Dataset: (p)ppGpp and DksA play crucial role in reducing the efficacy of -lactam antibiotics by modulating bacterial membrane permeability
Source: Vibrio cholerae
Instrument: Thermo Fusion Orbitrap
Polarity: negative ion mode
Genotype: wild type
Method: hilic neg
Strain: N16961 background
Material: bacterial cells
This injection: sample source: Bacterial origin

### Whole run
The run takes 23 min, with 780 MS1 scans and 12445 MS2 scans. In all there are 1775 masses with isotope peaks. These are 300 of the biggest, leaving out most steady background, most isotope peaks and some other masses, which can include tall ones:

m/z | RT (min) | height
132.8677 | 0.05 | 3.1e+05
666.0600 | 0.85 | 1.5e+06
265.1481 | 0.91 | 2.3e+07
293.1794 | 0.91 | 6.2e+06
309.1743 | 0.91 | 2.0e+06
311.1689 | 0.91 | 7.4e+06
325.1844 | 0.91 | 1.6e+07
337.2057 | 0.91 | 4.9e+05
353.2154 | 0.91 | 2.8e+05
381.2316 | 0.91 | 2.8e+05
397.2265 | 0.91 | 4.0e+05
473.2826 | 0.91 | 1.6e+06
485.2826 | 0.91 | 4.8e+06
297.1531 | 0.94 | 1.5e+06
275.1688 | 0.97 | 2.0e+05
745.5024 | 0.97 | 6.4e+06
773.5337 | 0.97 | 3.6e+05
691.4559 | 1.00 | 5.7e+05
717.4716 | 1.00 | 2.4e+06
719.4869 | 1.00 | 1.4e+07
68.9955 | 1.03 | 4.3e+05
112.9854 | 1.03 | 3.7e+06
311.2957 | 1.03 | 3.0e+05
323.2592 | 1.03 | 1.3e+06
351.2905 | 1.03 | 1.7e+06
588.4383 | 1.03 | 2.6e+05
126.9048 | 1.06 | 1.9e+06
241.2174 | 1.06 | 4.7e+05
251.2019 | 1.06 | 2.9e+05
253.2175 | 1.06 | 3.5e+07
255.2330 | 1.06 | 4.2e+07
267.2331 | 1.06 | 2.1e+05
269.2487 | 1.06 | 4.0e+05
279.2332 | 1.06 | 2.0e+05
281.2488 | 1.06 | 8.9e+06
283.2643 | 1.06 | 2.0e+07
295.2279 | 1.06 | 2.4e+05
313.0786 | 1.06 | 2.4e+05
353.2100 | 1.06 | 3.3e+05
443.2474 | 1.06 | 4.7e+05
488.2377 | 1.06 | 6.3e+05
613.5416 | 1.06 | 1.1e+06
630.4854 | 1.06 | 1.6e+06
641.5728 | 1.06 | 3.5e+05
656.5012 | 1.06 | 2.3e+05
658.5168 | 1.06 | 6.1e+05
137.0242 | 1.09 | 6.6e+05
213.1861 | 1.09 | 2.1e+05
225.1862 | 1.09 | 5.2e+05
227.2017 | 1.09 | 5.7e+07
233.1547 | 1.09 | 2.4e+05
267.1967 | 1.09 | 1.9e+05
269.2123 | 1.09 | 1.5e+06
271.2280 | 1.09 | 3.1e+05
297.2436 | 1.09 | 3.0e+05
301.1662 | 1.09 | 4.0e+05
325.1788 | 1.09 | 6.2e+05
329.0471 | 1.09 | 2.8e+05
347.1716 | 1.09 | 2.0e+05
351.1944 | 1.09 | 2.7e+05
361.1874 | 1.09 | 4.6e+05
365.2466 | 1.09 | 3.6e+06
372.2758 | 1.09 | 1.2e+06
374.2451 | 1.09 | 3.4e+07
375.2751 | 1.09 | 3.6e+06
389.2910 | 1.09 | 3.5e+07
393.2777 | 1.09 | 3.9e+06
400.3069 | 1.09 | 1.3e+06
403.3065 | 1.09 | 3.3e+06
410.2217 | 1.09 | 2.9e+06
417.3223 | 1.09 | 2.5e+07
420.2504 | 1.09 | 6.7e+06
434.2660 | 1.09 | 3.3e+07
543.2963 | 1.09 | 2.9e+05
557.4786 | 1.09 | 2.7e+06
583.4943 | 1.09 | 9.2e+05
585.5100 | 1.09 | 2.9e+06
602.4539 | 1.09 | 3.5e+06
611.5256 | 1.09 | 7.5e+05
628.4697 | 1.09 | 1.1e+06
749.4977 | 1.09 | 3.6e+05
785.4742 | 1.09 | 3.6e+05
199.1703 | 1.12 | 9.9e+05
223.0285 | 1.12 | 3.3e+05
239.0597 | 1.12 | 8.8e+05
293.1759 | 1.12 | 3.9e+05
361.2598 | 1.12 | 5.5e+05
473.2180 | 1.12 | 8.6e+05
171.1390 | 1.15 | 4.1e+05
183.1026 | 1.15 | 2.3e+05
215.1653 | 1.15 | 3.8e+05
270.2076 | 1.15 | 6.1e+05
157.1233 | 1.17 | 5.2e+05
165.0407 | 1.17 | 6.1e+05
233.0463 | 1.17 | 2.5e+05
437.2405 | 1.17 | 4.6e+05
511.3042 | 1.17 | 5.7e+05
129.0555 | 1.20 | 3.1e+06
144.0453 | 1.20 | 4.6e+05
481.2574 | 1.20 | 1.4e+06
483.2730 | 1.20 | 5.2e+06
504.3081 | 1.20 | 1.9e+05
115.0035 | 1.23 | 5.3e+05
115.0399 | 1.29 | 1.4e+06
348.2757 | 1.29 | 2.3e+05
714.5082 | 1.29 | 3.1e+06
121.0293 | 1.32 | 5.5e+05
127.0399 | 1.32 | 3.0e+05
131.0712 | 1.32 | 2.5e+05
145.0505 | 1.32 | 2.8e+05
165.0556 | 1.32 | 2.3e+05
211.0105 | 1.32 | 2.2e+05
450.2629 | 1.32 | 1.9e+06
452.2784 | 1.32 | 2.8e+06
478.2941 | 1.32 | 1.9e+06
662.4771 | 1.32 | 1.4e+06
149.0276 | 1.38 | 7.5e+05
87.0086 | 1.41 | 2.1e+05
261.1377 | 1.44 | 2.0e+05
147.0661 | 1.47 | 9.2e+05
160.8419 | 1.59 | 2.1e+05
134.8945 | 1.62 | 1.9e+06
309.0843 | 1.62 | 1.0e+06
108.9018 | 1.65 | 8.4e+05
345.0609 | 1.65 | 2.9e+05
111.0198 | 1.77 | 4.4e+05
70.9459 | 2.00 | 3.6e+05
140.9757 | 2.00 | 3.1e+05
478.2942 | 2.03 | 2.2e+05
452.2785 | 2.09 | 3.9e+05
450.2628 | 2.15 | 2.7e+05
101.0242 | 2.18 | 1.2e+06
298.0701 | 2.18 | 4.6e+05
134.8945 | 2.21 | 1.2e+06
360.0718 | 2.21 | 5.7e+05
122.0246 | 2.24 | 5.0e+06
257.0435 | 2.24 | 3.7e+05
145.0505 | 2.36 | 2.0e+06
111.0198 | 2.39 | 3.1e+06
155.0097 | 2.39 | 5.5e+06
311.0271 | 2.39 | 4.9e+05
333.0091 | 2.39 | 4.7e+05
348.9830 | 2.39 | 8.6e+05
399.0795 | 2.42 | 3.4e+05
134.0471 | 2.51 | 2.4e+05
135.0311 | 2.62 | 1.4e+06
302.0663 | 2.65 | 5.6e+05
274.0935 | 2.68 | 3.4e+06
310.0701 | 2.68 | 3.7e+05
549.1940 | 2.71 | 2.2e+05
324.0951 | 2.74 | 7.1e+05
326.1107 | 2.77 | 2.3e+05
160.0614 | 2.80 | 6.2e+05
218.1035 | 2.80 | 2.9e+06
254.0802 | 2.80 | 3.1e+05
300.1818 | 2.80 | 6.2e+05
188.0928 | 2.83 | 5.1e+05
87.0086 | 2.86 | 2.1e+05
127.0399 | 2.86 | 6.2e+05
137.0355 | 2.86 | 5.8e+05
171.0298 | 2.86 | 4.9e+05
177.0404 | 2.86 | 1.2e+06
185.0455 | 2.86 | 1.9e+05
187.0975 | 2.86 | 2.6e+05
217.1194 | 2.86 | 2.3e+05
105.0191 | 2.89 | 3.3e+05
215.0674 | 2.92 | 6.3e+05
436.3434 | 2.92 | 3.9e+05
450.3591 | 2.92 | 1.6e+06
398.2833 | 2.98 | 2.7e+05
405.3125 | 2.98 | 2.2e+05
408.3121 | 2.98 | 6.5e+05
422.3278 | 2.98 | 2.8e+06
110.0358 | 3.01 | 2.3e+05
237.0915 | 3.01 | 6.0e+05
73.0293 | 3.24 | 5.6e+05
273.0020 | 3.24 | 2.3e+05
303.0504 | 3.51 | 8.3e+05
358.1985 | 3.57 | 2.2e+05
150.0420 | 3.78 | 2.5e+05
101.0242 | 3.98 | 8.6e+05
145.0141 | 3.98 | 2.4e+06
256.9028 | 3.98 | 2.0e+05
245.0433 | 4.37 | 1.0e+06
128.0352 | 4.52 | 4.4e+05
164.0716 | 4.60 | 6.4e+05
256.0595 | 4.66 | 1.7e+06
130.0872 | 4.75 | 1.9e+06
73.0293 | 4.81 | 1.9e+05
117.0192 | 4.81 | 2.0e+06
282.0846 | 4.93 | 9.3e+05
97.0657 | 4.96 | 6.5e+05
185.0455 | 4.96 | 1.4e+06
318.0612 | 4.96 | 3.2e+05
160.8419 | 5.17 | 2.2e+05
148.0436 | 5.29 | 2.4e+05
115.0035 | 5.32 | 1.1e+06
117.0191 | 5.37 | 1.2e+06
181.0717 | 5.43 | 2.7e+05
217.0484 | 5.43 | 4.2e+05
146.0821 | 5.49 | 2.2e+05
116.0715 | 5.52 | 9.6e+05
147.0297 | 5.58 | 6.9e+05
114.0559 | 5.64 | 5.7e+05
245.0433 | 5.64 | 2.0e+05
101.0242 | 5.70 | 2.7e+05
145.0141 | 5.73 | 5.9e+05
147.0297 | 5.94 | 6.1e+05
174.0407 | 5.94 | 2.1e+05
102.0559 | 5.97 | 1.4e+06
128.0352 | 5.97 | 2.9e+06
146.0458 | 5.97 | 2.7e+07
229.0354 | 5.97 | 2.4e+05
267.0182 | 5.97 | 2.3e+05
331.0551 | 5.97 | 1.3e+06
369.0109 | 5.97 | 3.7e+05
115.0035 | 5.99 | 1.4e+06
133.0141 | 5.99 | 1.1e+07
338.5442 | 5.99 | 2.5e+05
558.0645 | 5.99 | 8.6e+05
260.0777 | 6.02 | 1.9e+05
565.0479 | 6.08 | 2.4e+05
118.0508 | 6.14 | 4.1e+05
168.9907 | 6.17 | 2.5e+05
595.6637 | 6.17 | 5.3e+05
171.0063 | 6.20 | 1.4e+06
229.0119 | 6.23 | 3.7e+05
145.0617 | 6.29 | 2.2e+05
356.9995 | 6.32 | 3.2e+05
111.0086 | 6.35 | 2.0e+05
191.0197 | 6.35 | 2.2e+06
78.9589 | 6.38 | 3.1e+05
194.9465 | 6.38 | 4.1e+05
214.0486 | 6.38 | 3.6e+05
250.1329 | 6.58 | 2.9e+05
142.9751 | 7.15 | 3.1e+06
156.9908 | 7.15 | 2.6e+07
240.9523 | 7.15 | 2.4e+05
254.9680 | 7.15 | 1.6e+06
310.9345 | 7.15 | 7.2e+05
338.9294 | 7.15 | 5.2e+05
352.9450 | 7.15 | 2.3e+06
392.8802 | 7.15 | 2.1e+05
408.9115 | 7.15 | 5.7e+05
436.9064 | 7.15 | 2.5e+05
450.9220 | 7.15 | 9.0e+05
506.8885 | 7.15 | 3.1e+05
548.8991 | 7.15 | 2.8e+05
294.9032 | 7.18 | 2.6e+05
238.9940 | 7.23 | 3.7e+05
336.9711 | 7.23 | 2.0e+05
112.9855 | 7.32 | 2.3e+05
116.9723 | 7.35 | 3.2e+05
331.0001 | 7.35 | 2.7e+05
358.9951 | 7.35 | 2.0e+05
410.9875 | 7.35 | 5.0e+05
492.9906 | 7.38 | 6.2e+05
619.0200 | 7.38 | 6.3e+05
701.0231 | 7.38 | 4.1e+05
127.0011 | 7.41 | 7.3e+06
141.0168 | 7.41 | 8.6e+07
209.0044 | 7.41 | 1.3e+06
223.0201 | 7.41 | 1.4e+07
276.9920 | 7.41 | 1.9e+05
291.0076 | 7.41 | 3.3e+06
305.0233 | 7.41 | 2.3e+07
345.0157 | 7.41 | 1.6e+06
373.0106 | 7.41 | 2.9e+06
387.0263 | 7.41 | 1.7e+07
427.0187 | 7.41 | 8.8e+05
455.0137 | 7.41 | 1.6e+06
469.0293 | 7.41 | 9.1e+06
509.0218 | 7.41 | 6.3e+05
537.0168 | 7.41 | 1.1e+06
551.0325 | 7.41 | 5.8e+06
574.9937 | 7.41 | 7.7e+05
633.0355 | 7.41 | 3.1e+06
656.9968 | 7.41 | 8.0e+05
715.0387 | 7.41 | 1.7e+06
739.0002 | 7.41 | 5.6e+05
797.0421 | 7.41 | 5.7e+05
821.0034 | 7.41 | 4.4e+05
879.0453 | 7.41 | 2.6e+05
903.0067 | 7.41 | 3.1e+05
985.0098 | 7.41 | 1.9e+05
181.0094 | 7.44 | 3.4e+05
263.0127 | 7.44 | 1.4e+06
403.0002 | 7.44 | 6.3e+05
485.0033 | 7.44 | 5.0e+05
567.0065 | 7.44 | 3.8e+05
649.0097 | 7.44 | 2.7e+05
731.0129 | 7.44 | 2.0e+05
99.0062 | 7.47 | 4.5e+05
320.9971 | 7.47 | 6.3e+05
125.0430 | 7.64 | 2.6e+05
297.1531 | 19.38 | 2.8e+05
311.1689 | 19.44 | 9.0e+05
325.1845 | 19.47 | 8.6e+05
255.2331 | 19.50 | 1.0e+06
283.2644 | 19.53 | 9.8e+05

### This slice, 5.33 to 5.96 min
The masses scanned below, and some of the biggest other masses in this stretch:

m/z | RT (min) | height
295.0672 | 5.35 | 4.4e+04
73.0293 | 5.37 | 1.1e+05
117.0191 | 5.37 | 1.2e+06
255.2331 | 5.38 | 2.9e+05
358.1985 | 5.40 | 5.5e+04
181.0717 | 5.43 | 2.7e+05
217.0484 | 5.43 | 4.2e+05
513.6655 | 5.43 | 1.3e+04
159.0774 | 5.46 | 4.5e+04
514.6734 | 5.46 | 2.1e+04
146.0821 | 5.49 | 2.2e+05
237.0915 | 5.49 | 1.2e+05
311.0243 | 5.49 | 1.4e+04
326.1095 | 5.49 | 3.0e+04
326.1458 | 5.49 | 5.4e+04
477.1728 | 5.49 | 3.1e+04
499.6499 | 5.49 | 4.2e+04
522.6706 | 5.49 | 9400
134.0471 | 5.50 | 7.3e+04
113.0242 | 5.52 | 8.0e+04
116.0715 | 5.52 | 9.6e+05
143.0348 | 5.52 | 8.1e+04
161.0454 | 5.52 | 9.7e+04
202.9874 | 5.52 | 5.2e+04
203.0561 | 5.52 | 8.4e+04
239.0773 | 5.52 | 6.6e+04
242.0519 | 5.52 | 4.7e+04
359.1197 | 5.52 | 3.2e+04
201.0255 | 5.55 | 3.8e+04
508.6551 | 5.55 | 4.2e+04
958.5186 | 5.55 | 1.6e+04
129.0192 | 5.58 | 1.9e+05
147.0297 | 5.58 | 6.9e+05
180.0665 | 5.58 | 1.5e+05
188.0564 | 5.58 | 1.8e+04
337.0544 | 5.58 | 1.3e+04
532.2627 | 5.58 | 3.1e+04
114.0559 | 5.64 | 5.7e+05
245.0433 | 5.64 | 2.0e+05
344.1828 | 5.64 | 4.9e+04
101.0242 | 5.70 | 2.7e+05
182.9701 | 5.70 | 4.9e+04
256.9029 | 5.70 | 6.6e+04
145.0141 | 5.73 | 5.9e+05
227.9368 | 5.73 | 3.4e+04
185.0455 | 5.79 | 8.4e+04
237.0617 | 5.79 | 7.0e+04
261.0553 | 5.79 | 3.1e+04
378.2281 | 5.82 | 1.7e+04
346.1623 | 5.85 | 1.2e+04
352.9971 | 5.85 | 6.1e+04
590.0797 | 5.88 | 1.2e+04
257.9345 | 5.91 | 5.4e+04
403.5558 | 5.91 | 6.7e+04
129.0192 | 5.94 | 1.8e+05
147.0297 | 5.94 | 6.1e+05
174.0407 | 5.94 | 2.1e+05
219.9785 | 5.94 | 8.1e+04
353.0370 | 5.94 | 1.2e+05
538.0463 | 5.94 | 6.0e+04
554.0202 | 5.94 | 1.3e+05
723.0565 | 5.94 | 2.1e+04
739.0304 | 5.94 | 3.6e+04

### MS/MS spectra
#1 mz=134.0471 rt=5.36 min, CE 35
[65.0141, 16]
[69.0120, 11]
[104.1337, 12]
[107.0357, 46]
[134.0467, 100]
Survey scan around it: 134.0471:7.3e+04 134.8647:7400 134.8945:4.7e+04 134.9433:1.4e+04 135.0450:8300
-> Likely formula C5H5N5 ([M-H]-, ion C5H4N5-).
Peak formulas, by exact mass:
134.0467 = C5H4N5- (precursor)
107.0357 = C4H3N4- (loss of HCN)
65.0141 = C3HN2- (loss of C2H3N3)
Ranked candidates for C5H5N5 [M-H]-:
49% Adenine, Nc1nc[nH]c2ncnc1-2
51% something else

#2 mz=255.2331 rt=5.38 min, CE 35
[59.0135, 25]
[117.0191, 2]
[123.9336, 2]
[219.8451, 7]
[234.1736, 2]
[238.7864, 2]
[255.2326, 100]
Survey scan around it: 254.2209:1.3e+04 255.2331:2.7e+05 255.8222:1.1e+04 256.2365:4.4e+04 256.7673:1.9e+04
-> Composition C16H31O2-; not identified further.
Peak formulas, by exact mass:
255.2326 = C16H31O2- (precursor)
59.0135 = C2H3O2- (loss of C14H28)

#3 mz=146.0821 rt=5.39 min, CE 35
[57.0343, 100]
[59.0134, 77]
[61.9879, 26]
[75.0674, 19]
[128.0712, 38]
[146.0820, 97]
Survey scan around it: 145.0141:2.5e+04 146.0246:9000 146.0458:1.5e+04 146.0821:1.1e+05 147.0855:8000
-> Composition C6H12NO3-; not identified further.
Peak formulas, by exact mass:
146.0820 = C6H12NO3- (precursor)
128.0712 = C6H10NO2- (loss of H2O)
59.0134 = C2H3O2- (loss of C4H9NO)
57.0343 = C3H5O- (loss of C3H7NO2)

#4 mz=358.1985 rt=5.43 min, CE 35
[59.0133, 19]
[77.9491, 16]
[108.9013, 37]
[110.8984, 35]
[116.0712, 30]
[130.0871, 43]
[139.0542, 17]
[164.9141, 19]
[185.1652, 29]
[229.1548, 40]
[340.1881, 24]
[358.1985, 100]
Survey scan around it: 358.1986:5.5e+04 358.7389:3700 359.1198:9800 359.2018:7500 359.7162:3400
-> Likely formula C16H29N3O6 ([M-H]-, ion C16H28N3O6-).
Peak formulas, by exact mass:
358.1985 = C16H28N3O6- (precursor)
229.1548 = C11H21N2O3- (loss of C5H7NO3)
185.1652 = C10H21N2O- (loss of C6H7NO5)
139.0542 = C11H7-
130.0871 = C6H12NO2-
116.0712 = C5H10NO2-
59.0133 = C2H3O2-

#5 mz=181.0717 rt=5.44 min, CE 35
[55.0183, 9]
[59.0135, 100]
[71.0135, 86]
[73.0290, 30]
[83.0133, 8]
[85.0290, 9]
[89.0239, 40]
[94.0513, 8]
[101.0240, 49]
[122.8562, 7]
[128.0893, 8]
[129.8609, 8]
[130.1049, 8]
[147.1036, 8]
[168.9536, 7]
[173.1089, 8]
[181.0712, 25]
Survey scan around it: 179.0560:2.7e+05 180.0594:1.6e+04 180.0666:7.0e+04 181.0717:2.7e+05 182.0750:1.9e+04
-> C6H14O6, [M-H]-: Mannitol or an isomer (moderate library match). OCC(O)C(O)C(O)C(O)CO. Belongs to Organic oxygen compounds / Organooxygen compounds.
Peak formulas, by exact mass:
181.0712 = C6H13O6- (precursor)
101.0240 = C4H5O3-
89.0239 = C3H5O3- (loss of C3H8O3)
85.0290 = C4H5O2-
83.0133 = C4H3O2-
73.0290 = C3H5O2- (loss of C3H8O4)
71.0135 = C3H3O2-
59.0135 = C2H3O2- (loss of C4H10O4)
55.0183 = C3H3O-

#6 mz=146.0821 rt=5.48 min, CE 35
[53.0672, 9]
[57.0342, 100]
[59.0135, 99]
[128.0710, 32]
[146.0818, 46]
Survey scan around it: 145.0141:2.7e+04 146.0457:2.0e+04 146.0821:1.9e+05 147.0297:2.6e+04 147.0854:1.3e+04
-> Composition C6H12NO3-; not identified further.
Peak formulas, by exact mass:
146.0818 = C6H12NO3- (precursor)
128.0710 = C6H10NO2- (loss of H2O)
59.0135 = C2H3O2- (loss of C4H9NO)
57.0342 = C3H5O- (loss of C3H7NO2)

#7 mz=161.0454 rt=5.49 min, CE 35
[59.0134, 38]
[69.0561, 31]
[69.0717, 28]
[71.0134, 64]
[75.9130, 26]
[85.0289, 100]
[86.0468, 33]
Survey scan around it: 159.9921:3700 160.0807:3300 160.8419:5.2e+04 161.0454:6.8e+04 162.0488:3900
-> Composition C6H9O5-; not identified further.
Peak formulas, by exact mass:
85.0289 = C4H5O2- (loss of C2H4O3)
71.0134 = C3H3O2- (loss of C3H6O3)
59.0134 = C2H3O2- (loss of C4H6O3)

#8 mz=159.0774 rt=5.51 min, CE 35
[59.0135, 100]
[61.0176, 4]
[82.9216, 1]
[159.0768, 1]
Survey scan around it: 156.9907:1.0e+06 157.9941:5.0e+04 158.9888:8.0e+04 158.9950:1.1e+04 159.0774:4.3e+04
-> Likely formula C6H12N2O3 ([M-H]-, ion C6H11N2O3-). The spectrum may be mixed.
Peak formulas, by exact mass:
159.0768 = C6H11N2O3- (precursor)
59.0135 = C2H3O2- (loss of C4H8N2O)

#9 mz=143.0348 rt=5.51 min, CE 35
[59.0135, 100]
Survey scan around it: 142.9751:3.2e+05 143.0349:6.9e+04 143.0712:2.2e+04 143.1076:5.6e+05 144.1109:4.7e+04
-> Composition C6H7O4-; not identified further. Another ion of the same compound would help confirm this.
Peak formulas, by exact mass:
59.0135 = C2H3O2- (loss of C4H4O2)

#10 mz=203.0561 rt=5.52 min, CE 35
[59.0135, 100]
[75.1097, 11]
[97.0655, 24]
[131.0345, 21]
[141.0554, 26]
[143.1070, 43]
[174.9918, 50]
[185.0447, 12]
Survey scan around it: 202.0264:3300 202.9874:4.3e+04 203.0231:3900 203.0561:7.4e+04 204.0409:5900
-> Composition C8H11O6-; not identified further.
Peak formulas, by exact mass:
185.0447 = C8H9O5- (loss of H2O)
141.0554 = C7H9O3- (loss of CH2O3)
131.0345 = C5H7O4- (loss of C3H4O2)
97.0655 = C6H9O- (loss of C2H2O5)
59.0135 = C2H3O2- (loss of C6H8O4)

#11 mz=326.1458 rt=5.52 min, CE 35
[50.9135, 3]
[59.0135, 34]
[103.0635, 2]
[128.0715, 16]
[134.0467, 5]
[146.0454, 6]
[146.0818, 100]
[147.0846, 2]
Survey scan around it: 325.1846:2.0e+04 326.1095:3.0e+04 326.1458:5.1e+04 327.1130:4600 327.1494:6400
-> Composition C12H24NO9-; not identified further.
Peak formulas, by exact mass:
146.0818 = C6H12NO3- (loss of C6H12O6)
146.0454 = C5H8NO4- (loss of C7H16O5)
128.0715 = C6H10NO2- (loss of C6H14O7)
59.0135 = C2H3O2-

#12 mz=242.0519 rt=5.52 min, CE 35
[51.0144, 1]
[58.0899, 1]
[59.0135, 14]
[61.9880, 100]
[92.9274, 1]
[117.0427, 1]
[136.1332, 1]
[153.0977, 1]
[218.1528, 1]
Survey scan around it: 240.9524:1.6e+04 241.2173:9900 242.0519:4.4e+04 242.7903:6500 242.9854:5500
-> Composition C6H12NO9-; not identified further.
Peak formulas, by exact mass:
59.0135 = C2H3O2- (loss of C4H9NO7)

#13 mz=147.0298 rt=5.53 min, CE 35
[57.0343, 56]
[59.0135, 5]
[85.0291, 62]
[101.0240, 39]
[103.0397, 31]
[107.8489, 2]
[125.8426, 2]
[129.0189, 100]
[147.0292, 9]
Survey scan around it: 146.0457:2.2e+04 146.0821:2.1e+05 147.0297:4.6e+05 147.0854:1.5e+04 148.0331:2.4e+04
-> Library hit: 2-Hydroxyglutaric acid; C5H8O5; [M-H]-; O=C(O)CCC(O)C(=O)O. Could also be 3-Hydroxyglutaric acid (O=C(O)CC(O)CC(=O)O). Class: Organic acids and derivatives / Hydroxy acids and derivatives.
Peak formulas, by exact mass:
147.0292 = C5H7O5- (precursor)
129.0189 = C5H5O4- (loss of H2O)
103.0397 = C4H7O3- (loss of CO2)
101.0240 = C4H5O3- (loss of CH2O2)
85.0291 = C4H5O2- (loss of CH2O3)
57.0343 = C3H5O- (loss of C2H2O4)

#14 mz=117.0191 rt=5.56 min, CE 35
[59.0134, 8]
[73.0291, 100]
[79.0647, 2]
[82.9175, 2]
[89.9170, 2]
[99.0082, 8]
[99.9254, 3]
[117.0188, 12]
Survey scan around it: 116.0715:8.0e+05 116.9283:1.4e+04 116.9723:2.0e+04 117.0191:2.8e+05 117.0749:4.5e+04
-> Composition C4H5O4-; not identified further.
Peak formulas, by exact mass:
117.0188 = C4H5O4- (precursor)
99.0082 = C4H3O3- (loss of H2O)
73.0291 = C3H5O2- (loss of CO2)
59.0134 = C2H3O2- (loss of C2H2O2)

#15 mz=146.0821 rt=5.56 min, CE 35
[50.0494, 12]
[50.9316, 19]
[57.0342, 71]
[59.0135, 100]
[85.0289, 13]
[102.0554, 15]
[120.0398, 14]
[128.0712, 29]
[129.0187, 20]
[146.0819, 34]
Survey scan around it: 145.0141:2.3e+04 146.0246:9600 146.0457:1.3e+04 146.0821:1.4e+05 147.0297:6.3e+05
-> Composition C6H12NO3-; not identified further.
Peak formulas, by exact mass:
146.0819 = C6H12NO3- (precursor)
128.0712 = C6H10NO2- (loss of H2O)
102.0554 = C4H8NO2- (loss of C2H4O)
85.0289 = C4H5O2- (loss of C2H7NO)
59.0135 = C2H3O2- (loss of C4H9NO)
57.0342 = C3H5O- (loss of C3H7NO2)

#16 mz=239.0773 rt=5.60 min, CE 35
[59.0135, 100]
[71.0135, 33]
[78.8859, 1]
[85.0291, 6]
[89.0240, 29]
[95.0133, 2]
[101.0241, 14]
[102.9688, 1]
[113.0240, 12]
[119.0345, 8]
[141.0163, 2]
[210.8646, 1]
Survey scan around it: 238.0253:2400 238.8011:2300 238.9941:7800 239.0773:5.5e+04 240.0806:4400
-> Composition C8H15O8-; not identified further.
Peak formulas, by exact mass:
119.0345 = C4H7O4- (loss of C4H8O4)
113.0240 = C5H5O3-
101.0241 = C4H5O3- (loss of C4H10O5)
89.0240 = C3H5O3- (loss of C5H10O5)
85.0291 = C4H5O2- (loss of C4H10O6)
71.0135 = C3H3O2- (loss of C5H12O6)
59.0135 = C2H3O2- (loss of C6H12O6)
Ranked candidates for C8H16O8 [M-H]-:
11% 2-(2,2-dihydroxyethoxy)-6-(hydroxymethyl)oxane-3,4,5-triol, OCC1OC(OCC(O)O)C(O)C(O)C1O
6% glycero-galacto-Octulose, OCC(O)C1OC(O)(CO)C(O)C(O)C1O
5% 2-(1,2-dihydroxyethoxy)-6-(hydroxymethyl)oxane-3,4,5-triol, OCC(O)OC1OC(CO)C(O)C(O)C1O
4% 6-(1,2,3-trihydroxypropyl)oxane-2,3,4,5-tetrol, OCC(O)C(O)C1OC(O)C(O)C(O)C1O
74% something else

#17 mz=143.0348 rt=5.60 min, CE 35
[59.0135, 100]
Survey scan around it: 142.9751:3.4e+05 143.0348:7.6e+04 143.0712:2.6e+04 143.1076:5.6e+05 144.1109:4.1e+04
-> Composition C6H7O4-; not identified further. Another ion of the same compound would help confirm this.
Peak formulas, by exact mass:
59.0135 = C2H3O2- (loss of C4H4O2)

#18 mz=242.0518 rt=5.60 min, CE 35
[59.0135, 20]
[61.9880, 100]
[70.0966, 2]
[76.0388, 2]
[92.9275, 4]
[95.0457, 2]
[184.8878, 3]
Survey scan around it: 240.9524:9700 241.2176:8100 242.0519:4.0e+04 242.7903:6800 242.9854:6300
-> Appears at about the same time as scan 16, and the two masses fit one molecule, C6H12O6, as [M+CH3COO]- there and [M+NO3]- here. The ion is then C6H12NO9-.
Peak formulas, by exact mass:
59.0135 = C2H3O2- (loss of C4H9NO7)

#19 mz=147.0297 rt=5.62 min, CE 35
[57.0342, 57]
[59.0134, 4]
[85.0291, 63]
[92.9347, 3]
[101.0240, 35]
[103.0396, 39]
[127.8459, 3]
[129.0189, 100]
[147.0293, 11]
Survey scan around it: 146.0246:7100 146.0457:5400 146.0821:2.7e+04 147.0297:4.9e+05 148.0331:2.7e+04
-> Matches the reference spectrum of 2-Hydroxyglutaric acid. Formula C5H8O5, ion [M-H]-, structure C(=O)(O)CCC(O)C(=O)O. Could also be 3-Hydroxyglutaric acid (O=C(O)CC(O)CC(=O)O). Class: Hydroxy acids and derivatives.
Peak formulas, by exact mass:
147.0293 = C5H7O5- (precursor)
129.0189 = C5H5O4- (loss of H2O)
103.0396 = C4H7O3- (loss of CO2)
101.0240 = C4H5O3- (loss of CH2O2)
85.0291 = C4H5O2- (loss of CH2O3)
57.0342 = C3H5O- (loss of C2H2O4)

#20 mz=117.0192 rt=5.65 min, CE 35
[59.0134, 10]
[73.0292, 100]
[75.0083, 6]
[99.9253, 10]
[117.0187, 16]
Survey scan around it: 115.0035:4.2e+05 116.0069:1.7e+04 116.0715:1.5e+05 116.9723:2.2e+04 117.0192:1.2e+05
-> Composition C4H5O4-; not identified further.
Peak formulas, by exact mass:
117.0187 = C4H5O4- (precursor)
75.0083 = C2H3O3- (loss of C2H2O)
73.0292 = C3H5O2- (loss of CO2)
59.0134 = C2H3O2- (loss of C2H2O2)

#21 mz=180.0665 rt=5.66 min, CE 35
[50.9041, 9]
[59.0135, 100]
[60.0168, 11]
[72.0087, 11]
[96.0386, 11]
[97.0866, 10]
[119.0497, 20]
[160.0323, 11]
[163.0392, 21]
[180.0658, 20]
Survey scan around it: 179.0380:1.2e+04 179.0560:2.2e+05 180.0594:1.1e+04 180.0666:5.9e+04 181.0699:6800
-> Likely formula C9H11NO3 ([M-H]-, ion C9H10NO3-).
Peak formulas, by exact mass:
180.0658 = C9H10NO3- (precursor)
163.0392 = C9H7O3- (loss of NH3)
119.0497 = C8H7O- (loss of CH3NO2)
72.0087 = C2H2NO2- (loss of C7H8O)
59.0135 = C2H3O2- (loss of C7H7NO)
Ranked candidates for C9H11NO3 [M-H]-:
21% Tyrosine, NC(Cc1ccc(O)cc1)C(=O)O
13% 3-Amino-3-(4-hydroxyphenyl)propionic acid, NC(CC(=O)O)c1ccc(O)cc1
66% something else

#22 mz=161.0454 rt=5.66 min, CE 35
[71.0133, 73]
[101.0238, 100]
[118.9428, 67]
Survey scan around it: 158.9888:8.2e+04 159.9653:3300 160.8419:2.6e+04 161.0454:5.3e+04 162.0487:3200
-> Composition C6H9O5-; not identified further.
Peak formulas, by exact mass:
101.0238 = C4H5O3- (loss of C2H4O2)
71.0133 = C3H3O2- (loss of C3H6O3)

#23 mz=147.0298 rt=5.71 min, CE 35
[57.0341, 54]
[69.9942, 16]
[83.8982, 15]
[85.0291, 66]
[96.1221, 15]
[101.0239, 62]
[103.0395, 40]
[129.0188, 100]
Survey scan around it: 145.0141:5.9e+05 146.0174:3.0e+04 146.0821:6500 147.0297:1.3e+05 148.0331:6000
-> Putatively 2-Hydroxyglutaric acid (C5H8O5, [M-H]-): O=C(O)CCC(O)C(=O)O Ambiguous: 3-Hydroxyglutaric acid (O=C(O)CC(O)CC(=O)O) fits too. Belongs to Hydroxy acids and derivatives.
Peak formulas, by exact mass:
129.0188 = C5H5O4- (loss of H2O)
103.0395 = C4H7O3- (loss of CO2)
101.0239 = C4H5O3- (loss of CH2O2)
85.0291 = C4H5O2- (loss of CH2O3)
57.0341 = C3H5O- (loss of C2H2O4)

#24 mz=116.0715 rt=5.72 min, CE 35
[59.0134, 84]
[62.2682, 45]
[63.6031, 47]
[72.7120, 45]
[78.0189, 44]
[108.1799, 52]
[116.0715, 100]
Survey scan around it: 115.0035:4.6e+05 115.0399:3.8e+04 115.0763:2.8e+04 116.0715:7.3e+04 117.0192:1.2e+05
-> Composition C5H10NO2-; not identified further. This scan alone may not settle the call. Much of the strong signal is not assigned to this ion.

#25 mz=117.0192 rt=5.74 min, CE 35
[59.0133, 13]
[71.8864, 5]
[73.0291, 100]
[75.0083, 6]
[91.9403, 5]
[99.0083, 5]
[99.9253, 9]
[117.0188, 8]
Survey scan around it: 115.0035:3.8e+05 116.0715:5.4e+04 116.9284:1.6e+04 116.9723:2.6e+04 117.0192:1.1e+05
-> Composition C4H5O4-; not identified further.
Peak formulas, by exact mass:
117.0188 = C4H5O4- (precursor)
99.0083 = C4H3O3- (loss of H2O)
75.0083 = C2H3O3- (loss of C2H2O)
73.0291 = C3H5O2- (loss of CO2)
59.0133 = C2H3O2- (loss of C2H2O2)

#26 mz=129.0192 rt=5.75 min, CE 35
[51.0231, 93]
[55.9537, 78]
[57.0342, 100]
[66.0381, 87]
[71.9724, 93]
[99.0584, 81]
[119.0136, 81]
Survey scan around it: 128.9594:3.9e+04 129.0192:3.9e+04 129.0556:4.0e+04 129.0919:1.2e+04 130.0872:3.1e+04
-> This mass peaks at the same time as that of scan 13, which has this ion among its fragments, so it may be a piece broken off in the ion source. Going by this scan only: Best ion formula, uncertain: C5H5O4-. Much of the strong signal is not assigned to this ion. The spectrum may be mixed.

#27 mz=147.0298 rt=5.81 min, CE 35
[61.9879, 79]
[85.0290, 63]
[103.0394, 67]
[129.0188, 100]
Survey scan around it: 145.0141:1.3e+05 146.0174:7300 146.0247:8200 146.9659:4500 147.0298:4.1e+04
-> Composition C5H7O5-; not identified further. Likely class: Hydroxy acids and derivatives.
Peak formulas, by exact mass:
129.0188 = C5H5O4- (loss of H2O)
103.0394 = C4H7O3- (loss of CO2)
85.0290 = C4H5O2- (loss of CH2O3)

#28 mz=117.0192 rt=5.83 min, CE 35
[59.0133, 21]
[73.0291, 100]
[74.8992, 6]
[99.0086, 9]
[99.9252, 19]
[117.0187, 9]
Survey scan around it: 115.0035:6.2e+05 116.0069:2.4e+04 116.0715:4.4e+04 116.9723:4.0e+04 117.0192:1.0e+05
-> Composition C4H5O4-; not identified further.
Peak formulas, by exact mass:
117.0187 = C4H5O4- (precursor)
99.0086 = C4H3O3- (loss of H2O)
73.0291 = C3H5O2- (loss of CO2)
59.0133 = C2H3O2- (loss of C2H2O2)

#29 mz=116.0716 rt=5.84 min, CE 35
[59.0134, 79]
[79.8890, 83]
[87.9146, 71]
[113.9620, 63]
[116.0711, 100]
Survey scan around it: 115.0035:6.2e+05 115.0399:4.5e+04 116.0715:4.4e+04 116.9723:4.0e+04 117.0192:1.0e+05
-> Composition C5H10NO2-; not identified further. This scan alone may not settle the call. Much of the strong signal is not assigned to this ion.

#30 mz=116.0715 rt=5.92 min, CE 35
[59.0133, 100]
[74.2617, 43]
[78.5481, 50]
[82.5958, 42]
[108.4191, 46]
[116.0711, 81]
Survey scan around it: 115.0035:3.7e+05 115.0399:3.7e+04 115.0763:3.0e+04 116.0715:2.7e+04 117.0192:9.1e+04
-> Composition C5H10NO2-; not identified further. This scan alone may not settle the call. Much of the strong signal is not assigned to this ion.

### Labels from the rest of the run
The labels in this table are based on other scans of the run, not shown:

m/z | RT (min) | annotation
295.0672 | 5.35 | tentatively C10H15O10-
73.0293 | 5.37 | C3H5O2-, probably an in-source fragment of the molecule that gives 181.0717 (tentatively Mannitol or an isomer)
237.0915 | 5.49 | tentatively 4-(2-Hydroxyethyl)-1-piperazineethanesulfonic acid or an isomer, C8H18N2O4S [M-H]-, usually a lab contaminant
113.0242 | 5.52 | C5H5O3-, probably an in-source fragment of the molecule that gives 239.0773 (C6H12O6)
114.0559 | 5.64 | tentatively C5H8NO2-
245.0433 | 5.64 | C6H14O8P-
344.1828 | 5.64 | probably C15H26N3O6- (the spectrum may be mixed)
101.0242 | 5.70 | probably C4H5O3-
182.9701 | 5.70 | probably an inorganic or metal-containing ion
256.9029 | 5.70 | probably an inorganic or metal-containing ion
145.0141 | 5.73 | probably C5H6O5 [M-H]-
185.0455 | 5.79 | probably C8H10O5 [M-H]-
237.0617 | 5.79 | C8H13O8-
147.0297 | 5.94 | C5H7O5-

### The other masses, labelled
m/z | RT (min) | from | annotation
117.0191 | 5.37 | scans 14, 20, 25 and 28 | C4H5O4-
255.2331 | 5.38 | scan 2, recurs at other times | C16H31O2- (perhaps background, or a peak's tail)
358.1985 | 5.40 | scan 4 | probably C16H29N3O6 [M-H]-
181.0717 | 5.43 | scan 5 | tentatively Mannitol or an isomer, C6H14O6 [M-H]-
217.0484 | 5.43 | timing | probably [M+Cl]- of the molecule that gives 181.0717 (tentatively Mannitol or an isomer)
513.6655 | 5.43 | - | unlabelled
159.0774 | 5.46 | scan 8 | probably C6H12N2O3 [M-H]- (the spectrum may be mixed)
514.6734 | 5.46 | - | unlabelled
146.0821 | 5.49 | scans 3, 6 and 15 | C6H12NO3-
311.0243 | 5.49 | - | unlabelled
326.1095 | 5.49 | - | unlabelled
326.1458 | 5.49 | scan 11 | C12H24NO9-
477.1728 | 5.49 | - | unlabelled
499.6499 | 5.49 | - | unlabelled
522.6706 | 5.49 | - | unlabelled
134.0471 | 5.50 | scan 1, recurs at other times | probably C5H5N5 [M-H]- (perhaps background, or a peak's tail)
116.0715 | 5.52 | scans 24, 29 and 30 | probably C5H10NO2- (the spectrum may be mixed)
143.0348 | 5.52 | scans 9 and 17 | probably C6H7O4-
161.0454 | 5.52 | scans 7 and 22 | C6H9O5-
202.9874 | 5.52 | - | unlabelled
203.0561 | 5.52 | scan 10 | C8H11O6-
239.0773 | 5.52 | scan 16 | C8H15O8-, which with 242.0519, 359.1197 and 113.0242 fits [M+CH3COO]- of C6H12O6
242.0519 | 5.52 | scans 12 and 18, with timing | probably [M+NO3]- of the molecule that gives 239.0773 (C6H12O6)
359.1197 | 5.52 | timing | probably [2M-H]- of the molecule that gives 239.0773 (C6H12O6)
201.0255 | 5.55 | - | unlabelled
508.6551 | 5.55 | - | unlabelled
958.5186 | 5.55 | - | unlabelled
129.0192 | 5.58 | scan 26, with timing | C5H5O4-, probably an in-source fragment of the molecule that gives 147.0297 (putatively 2-Hydroxyglutaric acid or an isomer)
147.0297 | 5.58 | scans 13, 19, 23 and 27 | putatively 2-Hydroxyglutaric acid or an isomer, C5H8O5 [M-H]-
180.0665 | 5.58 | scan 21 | probably C9H11NO3 [M-H]-
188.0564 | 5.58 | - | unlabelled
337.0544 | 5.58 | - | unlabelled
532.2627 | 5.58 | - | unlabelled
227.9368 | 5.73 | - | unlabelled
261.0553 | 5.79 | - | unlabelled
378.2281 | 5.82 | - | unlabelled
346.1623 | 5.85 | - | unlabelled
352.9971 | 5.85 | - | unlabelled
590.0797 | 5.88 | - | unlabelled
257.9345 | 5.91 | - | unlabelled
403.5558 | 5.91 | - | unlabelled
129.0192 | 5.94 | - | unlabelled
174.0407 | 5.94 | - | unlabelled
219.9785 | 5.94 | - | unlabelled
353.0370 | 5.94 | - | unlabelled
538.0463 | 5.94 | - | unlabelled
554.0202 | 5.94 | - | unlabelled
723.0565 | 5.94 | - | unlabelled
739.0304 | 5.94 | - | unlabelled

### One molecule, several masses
- At 5.43 min, 3 masses probably come from one molecule, tentatively Mannitol or an isomer (C6H14O6): 181.0717 [M-H]-, 217.0484 [M+Cl]- and 73.0293 fragment.
- At 5.52 min, 4 masses probably come from one molecule, C6H12O6: 239.0773 [M+CH3COO]-, 242.0519 [M+NO3]-, 359.1197 [2M-H]- and 113.0242 fragment.
- At 5.58 min, 2 masses probably come from one molecule, putatively 2-Hydroxyglutaric acid or an isomer (C5H8O5): 147.0297 [M-H]- and 129.0192 fragment.